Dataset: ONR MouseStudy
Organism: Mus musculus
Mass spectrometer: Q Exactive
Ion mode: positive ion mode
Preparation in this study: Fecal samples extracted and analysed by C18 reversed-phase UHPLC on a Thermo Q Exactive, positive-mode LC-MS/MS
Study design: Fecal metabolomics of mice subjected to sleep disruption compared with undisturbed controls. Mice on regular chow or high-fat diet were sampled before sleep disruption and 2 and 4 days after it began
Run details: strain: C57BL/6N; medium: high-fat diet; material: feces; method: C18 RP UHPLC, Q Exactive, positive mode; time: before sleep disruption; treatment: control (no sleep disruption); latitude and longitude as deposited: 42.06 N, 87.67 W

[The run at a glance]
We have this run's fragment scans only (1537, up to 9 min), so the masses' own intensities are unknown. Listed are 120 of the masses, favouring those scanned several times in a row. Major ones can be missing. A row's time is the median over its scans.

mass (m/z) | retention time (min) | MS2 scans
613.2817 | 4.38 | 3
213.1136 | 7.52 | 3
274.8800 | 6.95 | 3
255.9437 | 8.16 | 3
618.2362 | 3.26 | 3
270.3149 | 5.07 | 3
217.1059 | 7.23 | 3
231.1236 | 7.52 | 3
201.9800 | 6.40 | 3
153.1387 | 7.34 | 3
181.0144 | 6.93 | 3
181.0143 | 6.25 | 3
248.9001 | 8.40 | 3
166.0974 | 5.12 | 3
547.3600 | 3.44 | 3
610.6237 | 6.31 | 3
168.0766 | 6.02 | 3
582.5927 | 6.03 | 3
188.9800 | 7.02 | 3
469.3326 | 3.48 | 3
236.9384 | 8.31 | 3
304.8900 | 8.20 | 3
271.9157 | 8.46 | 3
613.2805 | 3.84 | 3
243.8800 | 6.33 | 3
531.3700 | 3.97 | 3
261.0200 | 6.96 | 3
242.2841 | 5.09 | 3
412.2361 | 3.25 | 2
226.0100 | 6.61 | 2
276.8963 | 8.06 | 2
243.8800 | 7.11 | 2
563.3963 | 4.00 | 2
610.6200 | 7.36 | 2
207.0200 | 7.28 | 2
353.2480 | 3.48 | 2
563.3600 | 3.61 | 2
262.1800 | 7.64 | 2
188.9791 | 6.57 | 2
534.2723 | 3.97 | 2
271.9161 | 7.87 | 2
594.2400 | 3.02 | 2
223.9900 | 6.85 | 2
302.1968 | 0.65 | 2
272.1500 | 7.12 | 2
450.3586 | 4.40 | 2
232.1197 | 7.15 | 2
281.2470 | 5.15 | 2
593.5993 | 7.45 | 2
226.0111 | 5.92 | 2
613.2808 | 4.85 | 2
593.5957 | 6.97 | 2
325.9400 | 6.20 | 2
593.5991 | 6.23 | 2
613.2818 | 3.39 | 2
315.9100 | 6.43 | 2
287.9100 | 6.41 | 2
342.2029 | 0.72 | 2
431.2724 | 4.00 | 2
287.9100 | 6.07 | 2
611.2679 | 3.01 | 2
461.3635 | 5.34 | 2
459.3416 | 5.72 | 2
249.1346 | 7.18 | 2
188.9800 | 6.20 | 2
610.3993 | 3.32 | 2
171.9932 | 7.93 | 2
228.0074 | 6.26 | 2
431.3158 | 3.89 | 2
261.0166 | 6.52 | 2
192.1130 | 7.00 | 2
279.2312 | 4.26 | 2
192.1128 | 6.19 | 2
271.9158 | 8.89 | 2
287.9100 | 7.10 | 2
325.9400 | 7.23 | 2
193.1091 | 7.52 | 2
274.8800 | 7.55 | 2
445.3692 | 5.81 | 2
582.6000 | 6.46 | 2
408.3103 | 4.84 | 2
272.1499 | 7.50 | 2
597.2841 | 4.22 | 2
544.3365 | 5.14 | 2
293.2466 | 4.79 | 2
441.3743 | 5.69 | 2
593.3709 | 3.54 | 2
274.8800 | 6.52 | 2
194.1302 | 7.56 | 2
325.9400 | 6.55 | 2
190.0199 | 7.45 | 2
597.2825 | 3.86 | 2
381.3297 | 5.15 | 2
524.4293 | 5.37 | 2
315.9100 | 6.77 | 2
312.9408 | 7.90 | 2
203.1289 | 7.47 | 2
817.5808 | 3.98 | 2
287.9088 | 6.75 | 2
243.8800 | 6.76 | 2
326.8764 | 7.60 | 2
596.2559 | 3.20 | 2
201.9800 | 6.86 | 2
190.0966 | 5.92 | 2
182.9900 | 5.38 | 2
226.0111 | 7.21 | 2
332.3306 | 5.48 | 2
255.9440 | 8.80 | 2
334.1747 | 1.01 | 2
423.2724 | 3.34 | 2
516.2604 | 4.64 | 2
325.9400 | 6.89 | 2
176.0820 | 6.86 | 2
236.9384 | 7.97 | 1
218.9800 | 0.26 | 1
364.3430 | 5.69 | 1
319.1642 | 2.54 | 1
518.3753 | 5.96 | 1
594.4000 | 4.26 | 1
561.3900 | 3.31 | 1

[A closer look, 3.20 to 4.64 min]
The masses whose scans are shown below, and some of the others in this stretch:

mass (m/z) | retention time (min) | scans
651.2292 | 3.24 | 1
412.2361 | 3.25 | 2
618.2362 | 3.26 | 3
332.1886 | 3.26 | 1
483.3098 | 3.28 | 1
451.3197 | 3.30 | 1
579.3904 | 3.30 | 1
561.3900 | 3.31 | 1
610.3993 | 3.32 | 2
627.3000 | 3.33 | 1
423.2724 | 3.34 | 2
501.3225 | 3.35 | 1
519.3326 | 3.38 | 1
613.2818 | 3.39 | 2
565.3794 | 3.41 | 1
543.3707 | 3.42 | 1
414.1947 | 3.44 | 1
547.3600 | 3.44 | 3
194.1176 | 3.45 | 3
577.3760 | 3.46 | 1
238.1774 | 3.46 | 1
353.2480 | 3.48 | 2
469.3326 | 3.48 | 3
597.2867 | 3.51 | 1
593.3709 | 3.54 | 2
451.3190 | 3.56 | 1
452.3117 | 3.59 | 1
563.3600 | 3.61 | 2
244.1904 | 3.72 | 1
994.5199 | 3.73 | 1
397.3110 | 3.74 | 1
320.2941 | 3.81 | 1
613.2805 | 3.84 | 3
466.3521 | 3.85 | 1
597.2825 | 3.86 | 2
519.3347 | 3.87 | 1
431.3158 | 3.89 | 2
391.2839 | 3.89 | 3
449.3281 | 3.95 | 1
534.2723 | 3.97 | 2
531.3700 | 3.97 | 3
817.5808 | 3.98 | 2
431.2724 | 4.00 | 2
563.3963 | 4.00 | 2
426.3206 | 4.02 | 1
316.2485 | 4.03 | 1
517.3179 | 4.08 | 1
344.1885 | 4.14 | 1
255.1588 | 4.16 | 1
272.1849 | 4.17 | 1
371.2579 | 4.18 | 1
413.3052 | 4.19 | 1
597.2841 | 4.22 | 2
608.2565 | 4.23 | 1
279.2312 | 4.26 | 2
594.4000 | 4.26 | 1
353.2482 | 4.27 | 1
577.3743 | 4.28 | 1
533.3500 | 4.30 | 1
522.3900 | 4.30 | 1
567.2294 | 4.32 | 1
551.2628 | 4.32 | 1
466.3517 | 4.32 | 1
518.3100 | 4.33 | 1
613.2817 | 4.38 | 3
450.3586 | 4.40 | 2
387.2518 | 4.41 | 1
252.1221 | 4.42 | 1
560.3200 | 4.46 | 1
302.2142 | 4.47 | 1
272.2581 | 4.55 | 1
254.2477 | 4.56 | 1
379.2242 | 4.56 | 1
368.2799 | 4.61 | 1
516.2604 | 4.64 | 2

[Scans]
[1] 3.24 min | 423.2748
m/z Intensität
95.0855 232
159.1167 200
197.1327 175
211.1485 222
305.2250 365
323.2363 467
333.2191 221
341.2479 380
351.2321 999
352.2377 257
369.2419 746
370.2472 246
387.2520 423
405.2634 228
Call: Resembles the [M+H]+ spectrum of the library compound (CCC(CO)OC(=O)CCC(C)C1CCC2C3C(=O)CC4CC(O)CCC4(C)C3CC(=O)C12C, m/z 477.3211); the precursor differs by -C4H6. Formula C24H38O6, [M+H]+. Treat the relationship as a lead only.
Peak assignments: 95.0855 = C7H11+ | 159.1167 = C12H15+ | 197.1327 = C15H17+ | 211.1485 = C16H19+ | 305.2250 = C23H29+ | 323.2363 = C23H31O+ | 341.2479 = C23H33O2+ | 351.2321 = C24H31O2+ | 369.2419 = C24H33O3+ (loss of 3 H2O) | 387.2520 = C24H35O4+ (loss of 2 H2O) | 405.2634 = C24H37O5+ (loss of H2O)

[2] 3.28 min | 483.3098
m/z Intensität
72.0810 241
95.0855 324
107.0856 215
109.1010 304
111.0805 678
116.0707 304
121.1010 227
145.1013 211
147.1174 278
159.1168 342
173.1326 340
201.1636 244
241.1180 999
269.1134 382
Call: Best ion formula, uncertain: C30H43O5+. Another ion of the same compound would help confirm this. Estimated probability 0.60.
Peak assignments: 95.0855 = C7H11+ | 107.0856 = C8H11+ | 109.1010 = C8H13+ | 111.0805 = C7H11O+ | 121.1010 = C9H13+ | 145.1013 = C11H13+ | 147.1174 = C11H15+ | 159.1168 = C12H15+ | 173.1326 = C13H17+ | 201.1636 = C15H21+

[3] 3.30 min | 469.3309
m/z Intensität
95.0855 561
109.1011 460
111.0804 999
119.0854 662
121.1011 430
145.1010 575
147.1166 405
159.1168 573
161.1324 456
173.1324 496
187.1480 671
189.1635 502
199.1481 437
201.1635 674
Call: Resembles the [M+H-H2O]+ spectrum of Asiatic Acid (CC1CCC2(C(=O)O)CCC3(C)C(=CCC4C5(C)CC(O)C(O)C(C)(CO)C5CCC43C)C2C1C, m/z 471.3469); the precursor differs by -H2. Ion formula C30H45O4+. The formula is firmer than the structure.
Peak assignments: 95.0855 = C7H11+ | 109.1011 = C8H13+ | 119.0854 = C9H11+ | 121.1011 = C9H13+ | 145.1010 = C11H13+ | 147.1166 = C11H15+ | 159.1168 = C12H15+ | 161.1324 = C12H17+ | 173.1324 = C13H17+ | 187.1480 = C14H19+ | 189.1635 = C14H21+ | 199.1481 = C15H19+ | 201.1635 = C15H21+

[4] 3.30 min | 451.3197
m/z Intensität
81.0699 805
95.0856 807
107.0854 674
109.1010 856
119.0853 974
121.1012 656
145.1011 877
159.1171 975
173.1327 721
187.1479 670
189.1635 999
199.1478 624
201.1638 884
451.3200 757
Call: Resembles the [M+H-H2O]+ spectrum of 3-Hydroxy-11-ursen-28,13-olide (CC1CCC23CCC4(C)C5(C)CCC6C(C)(C)C(O)CCC6(C)C5C=CC4(OC2=O)C3C1C, m/z 437.3414); the precursor differs by +O -H2. Ion formula C30H43O3+. Reads as CH2 oxidized to a carbonyl. The link is tentative.
Peak assignments: 81.0699 = C6H9+ | 95.0856 = C7H11+ | 107.0854 = C8H11+ | 109.1010 = C8H13+ | 119.0853 = C9H11+ | 121.1012 = C9H13+ | 145.1011 = C11H13+ | 159.1171 = C12H15+ | 173.1327 = C13H17+ | 187.1479 = C14H19+ | 189.1635 = C14H21+ | 199.1478 = C15H19+ | 201.1638 = C15H21+ | 451.3200 = precursor

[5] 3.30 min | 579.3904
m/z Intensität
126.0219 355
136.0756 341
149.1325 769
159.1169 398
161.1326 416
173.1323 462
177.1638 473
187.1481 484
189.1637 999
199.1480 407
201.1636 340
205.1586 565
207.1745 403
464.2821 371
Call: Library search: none. Formula: undetermined. Low-mass fragments fit 173.1323 C13H17+, 161.1326 C12H17+, 159.1169 C12H15+, 149.1325 C11H17+.

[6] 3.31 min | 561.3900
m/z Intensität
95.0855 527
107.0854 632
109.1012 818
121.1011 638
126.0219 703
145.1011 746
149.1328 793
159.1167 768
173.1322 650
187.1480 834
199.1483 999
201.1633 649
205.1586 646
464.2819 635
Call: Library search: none. Candidate ion formulas, none certain: C32H53N2O6+ 0.23. Low-mass fragments fit 173.1322 C13H17+, 159.1167 C12H15+, 149.1328 C11H17+, 145.1011 C11H13+, 121.1011 C9H13+, 109.1012 C8H13+, 107.0854 C8H11+, 95.0855 C7H11+.

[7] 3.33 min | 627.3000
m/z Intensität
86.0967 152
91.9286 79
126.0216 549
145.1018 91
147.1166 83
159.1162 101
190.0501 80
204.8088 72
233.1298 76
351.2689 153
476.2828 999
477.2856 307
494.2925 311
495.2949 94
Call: C27H51N2O10S2+; most likely C27H47NO10S2 as [M+NH4]+. No structure assigned. Estimated probability 0.90. Class: Steroids and steroid derivatives.
Peak assignments: 86.0967 = C5H12N+ | 126.0216 = C2H8NO3S+ | 145.1018 = C11H13+ | 147.1166 = C11H15+ | 159.1162 = C12H15+ | 190.0501 = C10H8NO3+ | 233.1298 = C13H17N2O2+ | 476.2828 = C23H42NO9+

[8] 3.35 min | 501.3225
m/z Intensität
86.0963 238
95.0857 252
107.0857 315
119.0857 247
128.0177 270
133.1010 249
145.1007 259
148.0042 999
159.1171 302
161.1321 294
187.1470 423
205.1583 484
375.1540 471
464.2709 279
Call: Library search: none. Formula: undetermined. Low-mass fragments fit 161.1321 C12H17+, 159.1171 C12H15+, 145.1007 C11H13+, 133.1010 C10H13+, 119.0857 C9H11+, 107.0857 C8H11+, 95.0857 C7H11+, 86.0963 C5H12N+.

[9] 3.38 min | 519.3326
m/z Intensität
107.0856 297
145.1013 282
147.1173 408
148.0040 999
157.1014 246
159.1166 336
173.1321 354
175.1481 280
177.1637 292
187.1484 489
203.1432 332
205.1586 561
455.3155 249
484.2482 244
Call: Best ion formula, uncertain: C30H47O7+. Estimated probability 0.61.
Peak assignments: 107.0856 = C8H11+ | 145.1013 = C11H13+ | 147.1173 = C11H15+ | 157.1014 = C12H13+ | 159.1166 = C12H15+ | 173.1321 = C13H17+ | 175.1481 = C13H19+ | 177.1637 = C13H21+ | 187.1484 = C14H19+ | 203.1432 = C14H19O+ | 205.1586 = C14H21O+ | 455.3155 = C29H43O4+ (loss of CH2O2 + H2O)

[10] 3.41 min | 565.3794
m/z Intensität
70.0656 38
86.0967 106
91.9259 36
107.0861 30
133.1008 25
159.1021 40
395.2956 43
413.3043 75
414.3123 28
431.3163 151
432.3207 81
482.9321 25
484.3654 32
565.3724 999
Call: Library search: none. Formula: undetermined. Low-mass fragments fit 159.1021 C8H15O3+, 133.1008 C10H13+, 107.0861 C8H11+, 86.0967 C5H12N+, 70.0656 C4H8N+.

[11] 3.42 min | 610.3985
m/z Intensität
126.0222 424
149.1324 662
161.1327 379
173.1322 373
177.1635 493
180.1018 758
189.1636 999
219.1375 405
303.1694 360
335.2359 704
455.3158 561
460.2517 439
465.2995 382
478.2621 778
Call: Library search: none. Formula: undetermined. Low-mass fragments fit 173.1322 C13H17+, 161.1327 C12H17+, 149.1324 C11H17+.

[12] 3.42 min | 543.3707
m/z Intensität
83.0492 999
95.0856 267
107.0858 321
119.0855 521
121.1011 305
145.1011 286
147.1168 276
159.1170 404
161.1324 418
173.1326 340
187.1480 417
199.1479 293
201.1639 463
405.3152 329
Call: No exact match. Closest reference: 3-O-Acetyl-16alpha-hydroxytrametenolic acid, CC(=O)OC1CCC2(C)C3=C(CCC2C1(C)C)C1(C)CC(O)C(C(CCC=C(C)C)C(=O)O)C1(C)CC3 ([M+H]+ 515.3731), shifted by +27.9949 (+CO). So [M+H]+ of C33H50O6. Treat the relationship as a lead only.
Peak assignments: 83.0492 = C5H7O+ | 95.0856 = C7H11+ | 107.0858 = C8H11+ | 119.0855 = C9H11+ | 121.1011 = C9H13+ | 145.1011 = C11H13+ | 147.1168 = C11H15+ | 159.1170 = C12H15+ | 161.1324 = C12H17+ | 173.1326 = C13H17+ | 187.1480 = C14H19+ | 199.1479 = C15H19+ | 201.1639 = C15H21+

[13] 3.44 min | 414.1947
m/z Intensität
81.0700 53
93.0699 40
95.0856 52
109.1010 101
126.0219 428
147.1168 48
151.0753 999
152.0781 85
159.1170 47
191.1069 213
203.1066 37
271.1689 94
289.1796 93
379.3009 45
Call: C20H32NO6S+; most likely C20H31NO6S as [M+H]+. No structure assigned. Estimated probability 0.91.
Candidates for C20H31NO6S [M+H]+, with the chance of each: Cc1c(O)cc2c(c1C)OC(C)(CCCC(C)C(=O)NCCS(=O)(=O)O)CC2 (in silico): 0.19 | not listed: 0.81
Peak assignments: 81.0700 = C6H9+ | 93.0699 = C7H9+ | 95.0856 = C7H11+ | 109.1010 = C8H13+ | 126.0219 = C2H8NO3S+ | 147.1168 = C11H15+ | 151.0753 = C9H11O2+ | 159.1170 = C12H15+ | 191.1069 = C12H15O2+ | 271.1689 = C18H23O2+ | 289.1796 = C18H25O3+

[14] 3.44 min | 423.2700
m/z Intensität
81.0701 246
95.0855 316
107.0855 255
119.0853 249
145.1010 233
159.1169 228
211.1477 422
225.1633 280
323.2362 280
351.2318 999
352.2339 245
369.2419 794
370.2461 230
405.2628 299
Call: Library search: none. Formula: undetermined. Low-mass fragments fit 159.1169 C12H15+, 145.1010 C11H13+, 119.0853 C9H11+, 107.0855 C8H11+, 95.0855 C7H11+, 81.0701 C6H9+.

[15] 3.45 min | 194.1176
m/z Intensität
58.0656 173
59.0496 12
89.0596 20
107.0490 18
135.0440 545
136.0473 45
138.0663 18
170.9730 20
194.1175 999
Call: C11H16NO2+; most likely C11H16NO2 as [M]+. No structure assigned. Estimated probability 0.86.
Candidates for C11H16NO2 [M]+, with the chance of each: (4-carboxyphenyl)methyl-trimethylazanium, C[N+](C)(C)Cc1ccc(C(=O)O)cc1: 0.56 | (3-carboxyphenyl)methyl-trimethylazanium, C[N+](C)(C)Cc1cccc(C(=O)O)c1: 0.06 | not listed: 0.38
Peak assignments: 58.0656 = C3H8N+ | 135.0440 = C8H7O2+ (loss of C3H9N) | 194.1175 = precursor

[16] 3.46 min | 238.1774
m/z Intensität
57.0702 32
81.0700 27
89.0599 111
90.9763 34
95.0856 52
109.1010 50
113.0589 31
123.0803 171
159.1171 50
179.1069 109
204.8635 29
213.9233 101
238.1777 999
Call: C12H25NNaO2+; most likely C12H25NO2 as [M+Na]+. No structure assigned. Another ion of the same compound would help confirm this. Estimated probability 0.83.
Peak assignments: 57.0702 = C4H9+ | 81.0700 = C6H9+ | 95.0856 = C7H11+ | 109.1010 = C8H13+ | 113.0589 = C6H9O2+ | 123.0803 = C8H11O+ | 238.1777 = precursor

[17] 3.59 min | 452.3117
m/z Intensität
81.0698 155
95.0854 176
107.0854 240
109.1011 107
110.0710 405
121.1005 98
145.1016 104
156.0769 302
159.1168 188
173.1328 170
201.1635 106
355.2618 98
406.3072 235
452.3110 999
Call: Best ion formula, uncertain: C24H42N3O5+. Estimated probability 0.54.
Peak assignments: 81.0698 = C6H9+ | 95.0854 = C7H11+ | 107.0854 = C8H11+ | 109.1011 = C8H13+ | 110.0710 = C5H8N3+ | 121.1005 = C9H13+ | 145.1016 = C11H13+ | 156.0769 = C6H10N3O2+ | 159.1168 = C12H15+ | 173.1328 = C13H17+ | 201.1635 = C15H21+ | 355.2618 = C22H33N3O+• | 406.3072 = C23H40N3O3+ (loss of CH2O2) | 452.3110 = precursor

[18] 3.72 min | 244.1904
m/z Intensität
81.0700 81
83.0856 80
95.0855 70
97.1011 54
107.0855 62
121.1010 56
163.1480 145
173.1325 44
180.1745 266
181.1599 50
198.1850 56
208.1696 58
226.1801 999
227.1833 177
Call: C13H26NO3+; most likely C13H25NO3 as [M+H]+. No structure assigned. Estimated probability 0.98. Class: Fatty Acyls.
Candidates for C13H25NO3 [M+H]+, with the chance of each: 13-amino-13-oxotridecanoic acid, NC(=O)CCCCCCCCCCCC(=O)O (in silico): 0.21 | not listed: 0.79
Peak assignments: 81.0700 = C6H9+ | 83.0856 = C6H11+ | 95.0855 = C7H11+ | 97.1011 = C7H13+ | 107.0855 = C8H11+ | 121.1010 = C9H13+ | 163.1480 = C12H19+ | 173.1325 = C13H17+ | 180.1745 = C12H22N+ (loss of CH2O2 + H2O) | 198.1850 = C12H24NO+ (loss of CH2O2) | 208.1696 = C13H22NO+ (loss of 2 H2O) | 226.1801 = C13H24NO2+ (loss of H2O)

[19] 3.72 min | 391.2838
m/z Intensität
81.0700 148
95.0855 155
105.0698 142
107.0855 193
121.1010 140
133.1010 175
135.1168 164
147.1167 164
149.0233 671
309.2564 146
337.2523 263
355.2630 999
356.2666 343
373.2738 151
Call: Likely 12-Ketolithocholic acid, CC(CCC(=O)O)C1CCC2C3CCC4CC(O)CCC4(C)C3CC(=O)C12C or a close isomer (C24H38O4, [M+H]+). Estimated probability 0.73. Class: Steroids and steroid derivatives.
Candidates for C24H38O4 [M+H]+, with the chance of each: 12-Ketolithocholic acid, CC(CCC(=O)O)C1CCC2C3CCC4CC(O)CCC4(C)C3CC(=O)C12C: 0.28 | 3beta-Hydroxy-11-oxo-5beta-cholan-24-oic Acid, CC(CCC(=O)O)C1CCC2C3CCC4CC(O)CCC4(C)C3C(=O)CC12C: 0.12 | 3alpha,7beta-Dihydroxy-5beta-chol-22-en-24-oic Acid, CC(C=CC(=O)O)C1CCC2C3C(O)CC4CC(O)CCC4(C)C3CCC12C: 0.06 | 7beta-Hydroxy-12-oxo-5beta-cholan-24-oic Acid, CC(CCC(=O)O)C1CCC2C3C(O)CC4CCCCC4(C)C3CC(=O)C12C: 0.05 | not listed: 0.49
Peak assignments: 81.0700 = C6H9+ | 95.0855 = C7H11+ | 105.0698 = C8H9+ | 107.0855 = C8H11+ | 121.1010 = C9H13+ | 133.1010 = C10H13+ | 135.1168 = C10H15+ | 147.1167 = C11H15+ | 149.0233 = C8H5O3+ | 309.2564 = C23H33+ | 337.2523 = C24H33O+ (loss of 3 H2O) | 355.2630 = C24H35O2+ (loss of 2 H2O) | 373.2738 = C24H37O3+ (loss of H2O)

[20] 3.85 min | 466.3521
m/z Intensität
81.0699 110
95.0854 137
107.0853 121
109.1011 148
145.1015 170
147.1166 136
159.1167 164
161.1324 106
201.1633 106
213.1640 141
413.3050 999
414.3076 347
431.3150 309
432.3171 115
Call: C27H48NO5+; most likely C27H44O5 as [M+NH4]+. No structure assigned. Estimated probability 0.96. Class: Steroids and steroid derivatives.
Candidates for C27H44O5 [M+NH4]+, with the chance of each: CC(=CCCC(C)C1CCC2C3C(O)CC4CC(O)CCC4(C)C3CC(O)C12C)C(=O)O: 0.12 | CC(CCC(O)C(C)C(=O)O)C1CCC2C3C(O)C=C4CC(O)CCC4(C)C3CCC12C: 0.07 | not listed: 0.81
Peak assignments: 81.0699 = C6H9+ | 95.0854 = C7H11+ | 107.0853 = C8H11+ | 109.1011 = C8H13+ | 145.1015 = C11H13+ | 147.1166 = C11H15+ | 159.1167 = C12H15+ | 161.1324 = C12H17+ | 201.1633 = C15H21+ | 213.1640 = C16H21+ | 413.3050 = C27H41O3+ (loss of 2 H2O + NH3) | 431.3150 = C27H43O4+ (loss of H2O + NH3)

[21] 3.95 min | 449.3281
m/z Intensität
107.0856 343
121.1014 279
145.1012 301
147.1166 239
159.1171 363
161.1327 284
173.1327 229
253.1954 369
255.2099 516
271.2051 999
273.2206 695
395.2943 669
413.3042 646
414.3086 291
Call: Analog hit: 5beta-Bufol | CC(CCCC(C)(O)CO)C1CCC2C3C(O)CC4CC(O)CCC4(C)C3CC(O)C12C | [M+H-H2O]+ | delta +13.9793 | +O -H2. Ion formula C27H45O5+. The scaffold is a hypothesis.
Peak assignments: 107.0856 = C8H11+ | 121.1014 = C9H13+ | 145.1012 = C11H13+ | 147.1166 = C11H15+ | 159.1171 = C12H15+ | 161.1327 = C12H17+ | 173.1327 = C13H17+ | 255.2099 = C19H27+ | 271.2051 = C19H27O+ | 273.2206 = C19H29O+ | 395.2943 = C27H39O2+ (loss of 3 H2O) | 413.3042 = C27H41O3+ (loss of 2 H2O)

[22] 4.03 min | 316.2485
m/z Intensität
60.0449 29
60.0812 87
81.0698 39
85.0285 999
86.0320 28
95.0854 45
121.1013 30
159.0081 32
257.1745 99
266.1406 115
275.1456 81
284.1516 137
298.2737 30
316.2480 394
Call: Fragments are those of a acylcarnitine. Mass fits CAR 10:0, C17H33NO4, as [M+H]+. Branching and the place of the chain on the backbone are not determined.
Peak assignments: 60.0812 = C3H10N+ | 85.0285 = C4H5O2+ | 95.0854 = C7H11+ | 257.1745 = C14H25O4+ (loss of C3H9N) | 316.2480 = precursor

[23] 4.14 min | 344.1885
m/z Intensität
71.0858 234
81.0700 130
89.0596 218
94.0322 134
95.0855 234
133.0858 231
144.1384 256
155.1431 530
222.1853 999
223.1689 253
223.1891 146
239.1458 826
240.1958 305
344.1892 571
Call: C17H30NO4S+; most likely C17H29NO4S as [M+H]+. No structure assigned. Estimated probability 0.75. Class: Carboxylic acids and derivatives.
Peak assignments: 71.0858 = C5H11+ | 81.0700 = C6H9+ | 94.0322 = C2H8NOS+ | 95.0855 = C7H11+ | 144.1384 = C8H18NO+ | 155.1431 = C10H19O+ | 222.1853 = C14H24NO+ | 223.1689 = C14H23O2+ | 239.1458 = C14H23OS+ | 240.1958 = C14H26NO2+ | 344.1892 = precursor

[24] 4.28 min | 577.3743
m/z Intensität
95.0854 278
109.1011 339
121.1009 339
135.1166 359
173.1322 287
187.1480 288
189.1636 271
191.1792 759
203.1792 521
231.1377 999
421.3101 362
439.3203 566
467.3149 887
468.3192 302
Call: C33H53O8+; most likely C33H52O8 as [M+H]+. No structure assigned. Estimated probability 0.94. Class: Prenol lipids.
Peak assignments: 95.0854 = C7H11+ | 109.1011 = C8H13+ | 121.1009 = C9H13+ | 135.1166 = C10H15+ | 173.1322 = C13H17+ | 187.1480 = C14H19+ | 189.1636 = C14H21+ | 191.1792 = C14H23+ | 203.1792 = C15H23+ | 231.1377 = C15H19O2+ | 439.3203 = C29H43O3+ | 467.3149 = C30H43O4+

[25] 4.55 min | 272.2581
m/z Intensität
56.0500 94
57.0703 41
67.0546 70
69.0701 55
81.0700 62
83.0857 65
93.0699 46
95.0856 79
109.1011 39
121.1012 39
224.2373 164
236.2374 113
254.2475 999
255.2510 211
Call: Level 3: related to the [M+H]+ ion of 1-(hydroxyamino)pentadecan-2-ol, CCCCCCCCCCCCCC(O)CNO, with +C (+12.0000 Da). Formula C16H33NO2, [M+H]+. The scaffold is a hypothesis.
Peak assignments: 56.0500 = C3H6N+ | 57.0703 = C4H9+ | 67.0546 = C5H7+ | 69.0701 = C5H9+ | 81.0700 = C6H9+ | 83.0857 = C6H11+ | 93.0699 = C7H9+ | 95.0856 = C7H11+ | 109.1011 = C8H13+ | 121.1012 = C9H13+ | 224.2373 = C15H30N+ (loss of CH4O2) | 236.2374 = C16H30N+ (loss of 2 H2O) | 254.2475 = C16H32NO+ (loss of H2O)

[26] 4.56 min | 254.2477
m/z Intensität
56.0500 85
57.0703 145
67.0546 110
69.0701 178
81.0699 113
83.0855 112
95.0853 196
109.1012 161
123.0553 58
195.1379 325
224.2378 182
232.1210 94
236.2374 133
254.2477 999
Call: Comes out with scan 25, and together they fit one molecule, C16H33NO2, as [M+H]+ there and [M+H-H2O]+ here. The ion is then C16H32NO+.
Peak assignments: 56.0500 = C3H6N+ | 57.0703 = C4H9+ | 67.0546 = C5H7+ | 69.0701 = C5H9+ | 81.0699 = C6H9+ | 83.0855 = C6H11+ | 95.0853 = C7H11+ | 109.1012 = C8H13+ | 224.2378 = C15H30N+ (loss of CH2O) | 236.2374 = C16H30N+ (loss of H2O) | 254.2477 = precursor

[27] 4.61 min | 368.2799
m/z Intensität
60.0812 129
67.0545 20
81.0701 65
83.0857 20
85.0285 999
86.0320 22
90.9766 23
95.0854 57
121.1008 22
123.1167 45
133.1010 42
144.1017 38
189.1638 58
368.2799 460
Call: Ion formula C21H38NO4+; adduct and structure open. Estimated probability 1.00. Class: Fatty Acyls.
Peak assignments: 60.0812 = C3H10N+ | 81.0701 = C6H9+ | 85.0285 = C4H5O2+ | 95.0854 = C7H11+ | 123.1167 = C9H15+ | 133.1010 = C10H13+ | 189.1638 = C14H21+ | 368.2799 = precursor

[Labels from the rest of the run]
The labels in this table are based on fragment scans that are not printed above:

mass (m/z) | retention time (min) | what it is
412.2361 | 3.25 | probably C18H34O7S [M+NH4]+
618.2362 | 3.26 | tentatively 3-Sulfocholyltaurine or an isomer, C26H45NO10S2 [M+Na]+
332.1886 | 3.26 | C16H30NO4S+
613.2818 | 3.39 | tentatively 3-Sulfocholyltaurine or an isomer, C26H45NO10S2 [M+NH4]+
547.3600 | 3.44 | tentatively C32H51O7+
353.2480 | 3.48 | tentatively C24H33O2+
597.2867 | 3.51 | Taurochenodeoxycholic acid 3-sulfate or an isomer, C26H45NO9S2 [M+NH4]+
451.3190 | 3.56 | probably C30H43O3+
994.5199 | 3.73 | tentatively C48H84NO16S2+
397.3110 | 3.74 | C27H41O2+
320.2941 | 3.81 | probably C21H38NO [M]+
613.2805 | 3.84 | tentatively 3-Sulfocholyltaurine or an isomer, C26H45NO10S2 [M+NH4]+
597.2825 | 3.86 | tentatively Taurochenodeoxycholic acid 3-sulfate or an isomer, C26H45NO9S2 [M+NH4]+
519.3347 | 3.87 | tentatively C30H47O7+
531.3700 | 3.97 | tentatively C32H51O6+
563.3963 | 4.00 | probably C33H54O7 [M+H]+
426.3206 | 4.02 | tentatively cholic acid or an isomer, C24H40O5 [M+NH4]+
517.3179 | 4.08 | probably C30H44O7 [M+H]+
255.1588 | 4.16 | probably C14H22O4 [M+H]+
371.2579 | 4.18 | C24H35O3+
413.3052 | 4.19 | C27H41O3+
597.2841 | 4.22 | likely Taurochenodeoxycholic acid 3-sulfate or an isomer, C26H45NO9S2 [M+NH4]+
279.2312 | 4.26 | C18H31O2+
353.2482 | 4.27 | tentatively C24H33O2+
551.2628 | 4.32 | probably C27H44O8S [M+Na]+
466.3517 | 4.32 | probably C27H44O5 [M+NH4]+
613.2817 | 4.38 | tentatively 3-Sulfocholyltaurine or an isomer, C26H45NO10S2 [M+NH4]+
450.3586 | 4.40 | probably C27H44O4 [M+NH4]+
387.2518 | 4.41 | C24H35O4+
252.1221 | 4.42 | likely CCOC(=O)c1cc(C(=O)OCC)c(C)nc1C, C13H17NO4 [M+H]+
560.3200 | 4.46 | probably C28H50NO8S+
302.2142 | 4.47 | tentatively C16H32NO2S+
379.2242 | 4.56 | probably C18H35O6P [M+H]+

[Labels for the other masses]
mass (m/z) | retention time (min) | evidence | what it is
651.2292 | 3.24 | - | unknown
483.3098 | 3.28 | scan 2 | tentatively C30H43O5+
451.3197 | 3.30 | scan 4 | C30H43O3+
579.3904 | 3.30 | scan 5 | unknown
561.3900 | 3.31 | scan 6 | unknown
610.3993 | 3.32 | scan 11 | unknown
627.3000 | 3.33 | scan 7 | probably C27H47NO10S2 [M+NH4]+
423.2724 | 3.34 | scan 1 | probably C24H38O6 [M+H]+
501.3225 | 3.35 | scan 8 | unknown
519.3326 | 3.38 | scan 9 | tentatively C30H47O7+
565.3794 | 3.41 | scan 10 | unknown
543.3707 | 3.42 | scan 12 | probably C33H50O6 [M+H]+
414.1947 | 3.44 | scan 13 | probably C20H31NO6S [M+H]+
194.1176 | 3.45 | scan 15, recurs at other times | probably C11H16NO2 [M]+ (perhaps background, or a peak's tail)
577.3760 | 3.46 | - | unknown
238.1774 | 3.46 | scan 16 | probably C12H25NO2 [M+Na]+
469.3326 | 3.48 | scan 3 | C30H45O4+
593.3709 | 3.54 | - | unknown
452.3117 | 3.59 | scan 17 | tentatively C24H42N3O5+
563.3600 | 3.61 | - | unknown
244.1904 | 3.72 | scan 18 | probably C13H25NO3 [M+H]+
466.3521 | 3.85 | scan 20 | probably C27H44O5 [M+NH4]+
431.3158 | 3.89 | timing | probably [M+H-H2O]+ of the molecule that gives 466.3521 (C27H44O5)
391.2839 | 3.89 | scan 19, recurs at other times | likely 12-Ketolithocholic acid or an isomer, C24H38O4 [M+H]+ (perhaps background, or a peak's tail)
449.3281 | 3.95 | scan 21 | C27H45O5+
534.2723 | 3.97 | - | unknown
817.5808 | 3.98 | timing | probably [2M+H]+ of the molecule that gives 426.3206 (tentatively cholic acid or an isomer)
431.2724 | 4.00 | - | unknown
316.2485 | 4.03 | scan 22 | CAR 10:0, C17H33NO4 [M+H]+
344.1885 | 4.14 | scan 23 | probably C17H29NO4S [M+H]+
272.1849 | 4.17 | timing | probably [M+NH4]+ of the molecule that gives 255.1588 (C14H22O4)
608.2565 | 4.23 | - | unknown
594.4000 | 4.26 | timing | probably [M+NH4]+ of the molecule that gives 577.3743 (C33H52O8)
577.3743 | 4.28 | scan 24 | probably C33H52O8 [M+H]+
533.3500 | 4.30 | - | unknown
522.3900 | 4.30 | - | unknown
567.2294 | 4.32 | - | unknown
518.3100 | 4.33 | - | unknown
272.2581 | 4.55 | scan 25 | probably C16H33NO2 [M+H]+
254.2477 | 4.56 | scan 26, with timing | probably [M+H-H2O]+ of the molecule that gives 272.2581 (C16H33NO2)
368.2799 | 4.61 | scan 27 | C21H38NO4+
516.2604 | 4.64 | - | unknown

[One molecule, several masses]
- At 3.85 min, 2 masses probably come from one molecule, C27H44O5: 466.3521 [M+NH4]+ and 431.3158 [M+H-H2O]+.
- At 4.02 min, 2 masses probably come from one molecule, tentatively cholic acid or an isomer (C24H40O5): 426.3206 [M+NH4]+ and 817.5808 [2M+H]+.
- At 4.16 min, 2 masses probably come from one molecule, C14H22O4: 255.1588 [M+H]+ and 272.1849 [M+NH4]+.
- At 4.28 min, 2 masses probably come from one molecule, C33H52O8: 577.3743 [M+H]+ and 594.4000 [M+NH4]+.
- At 4.55 min, 2 masses probably come from one molecule, C16H33NO2: 272.2581 [M+H]+ and 254.2477 [M+H-H2O]+.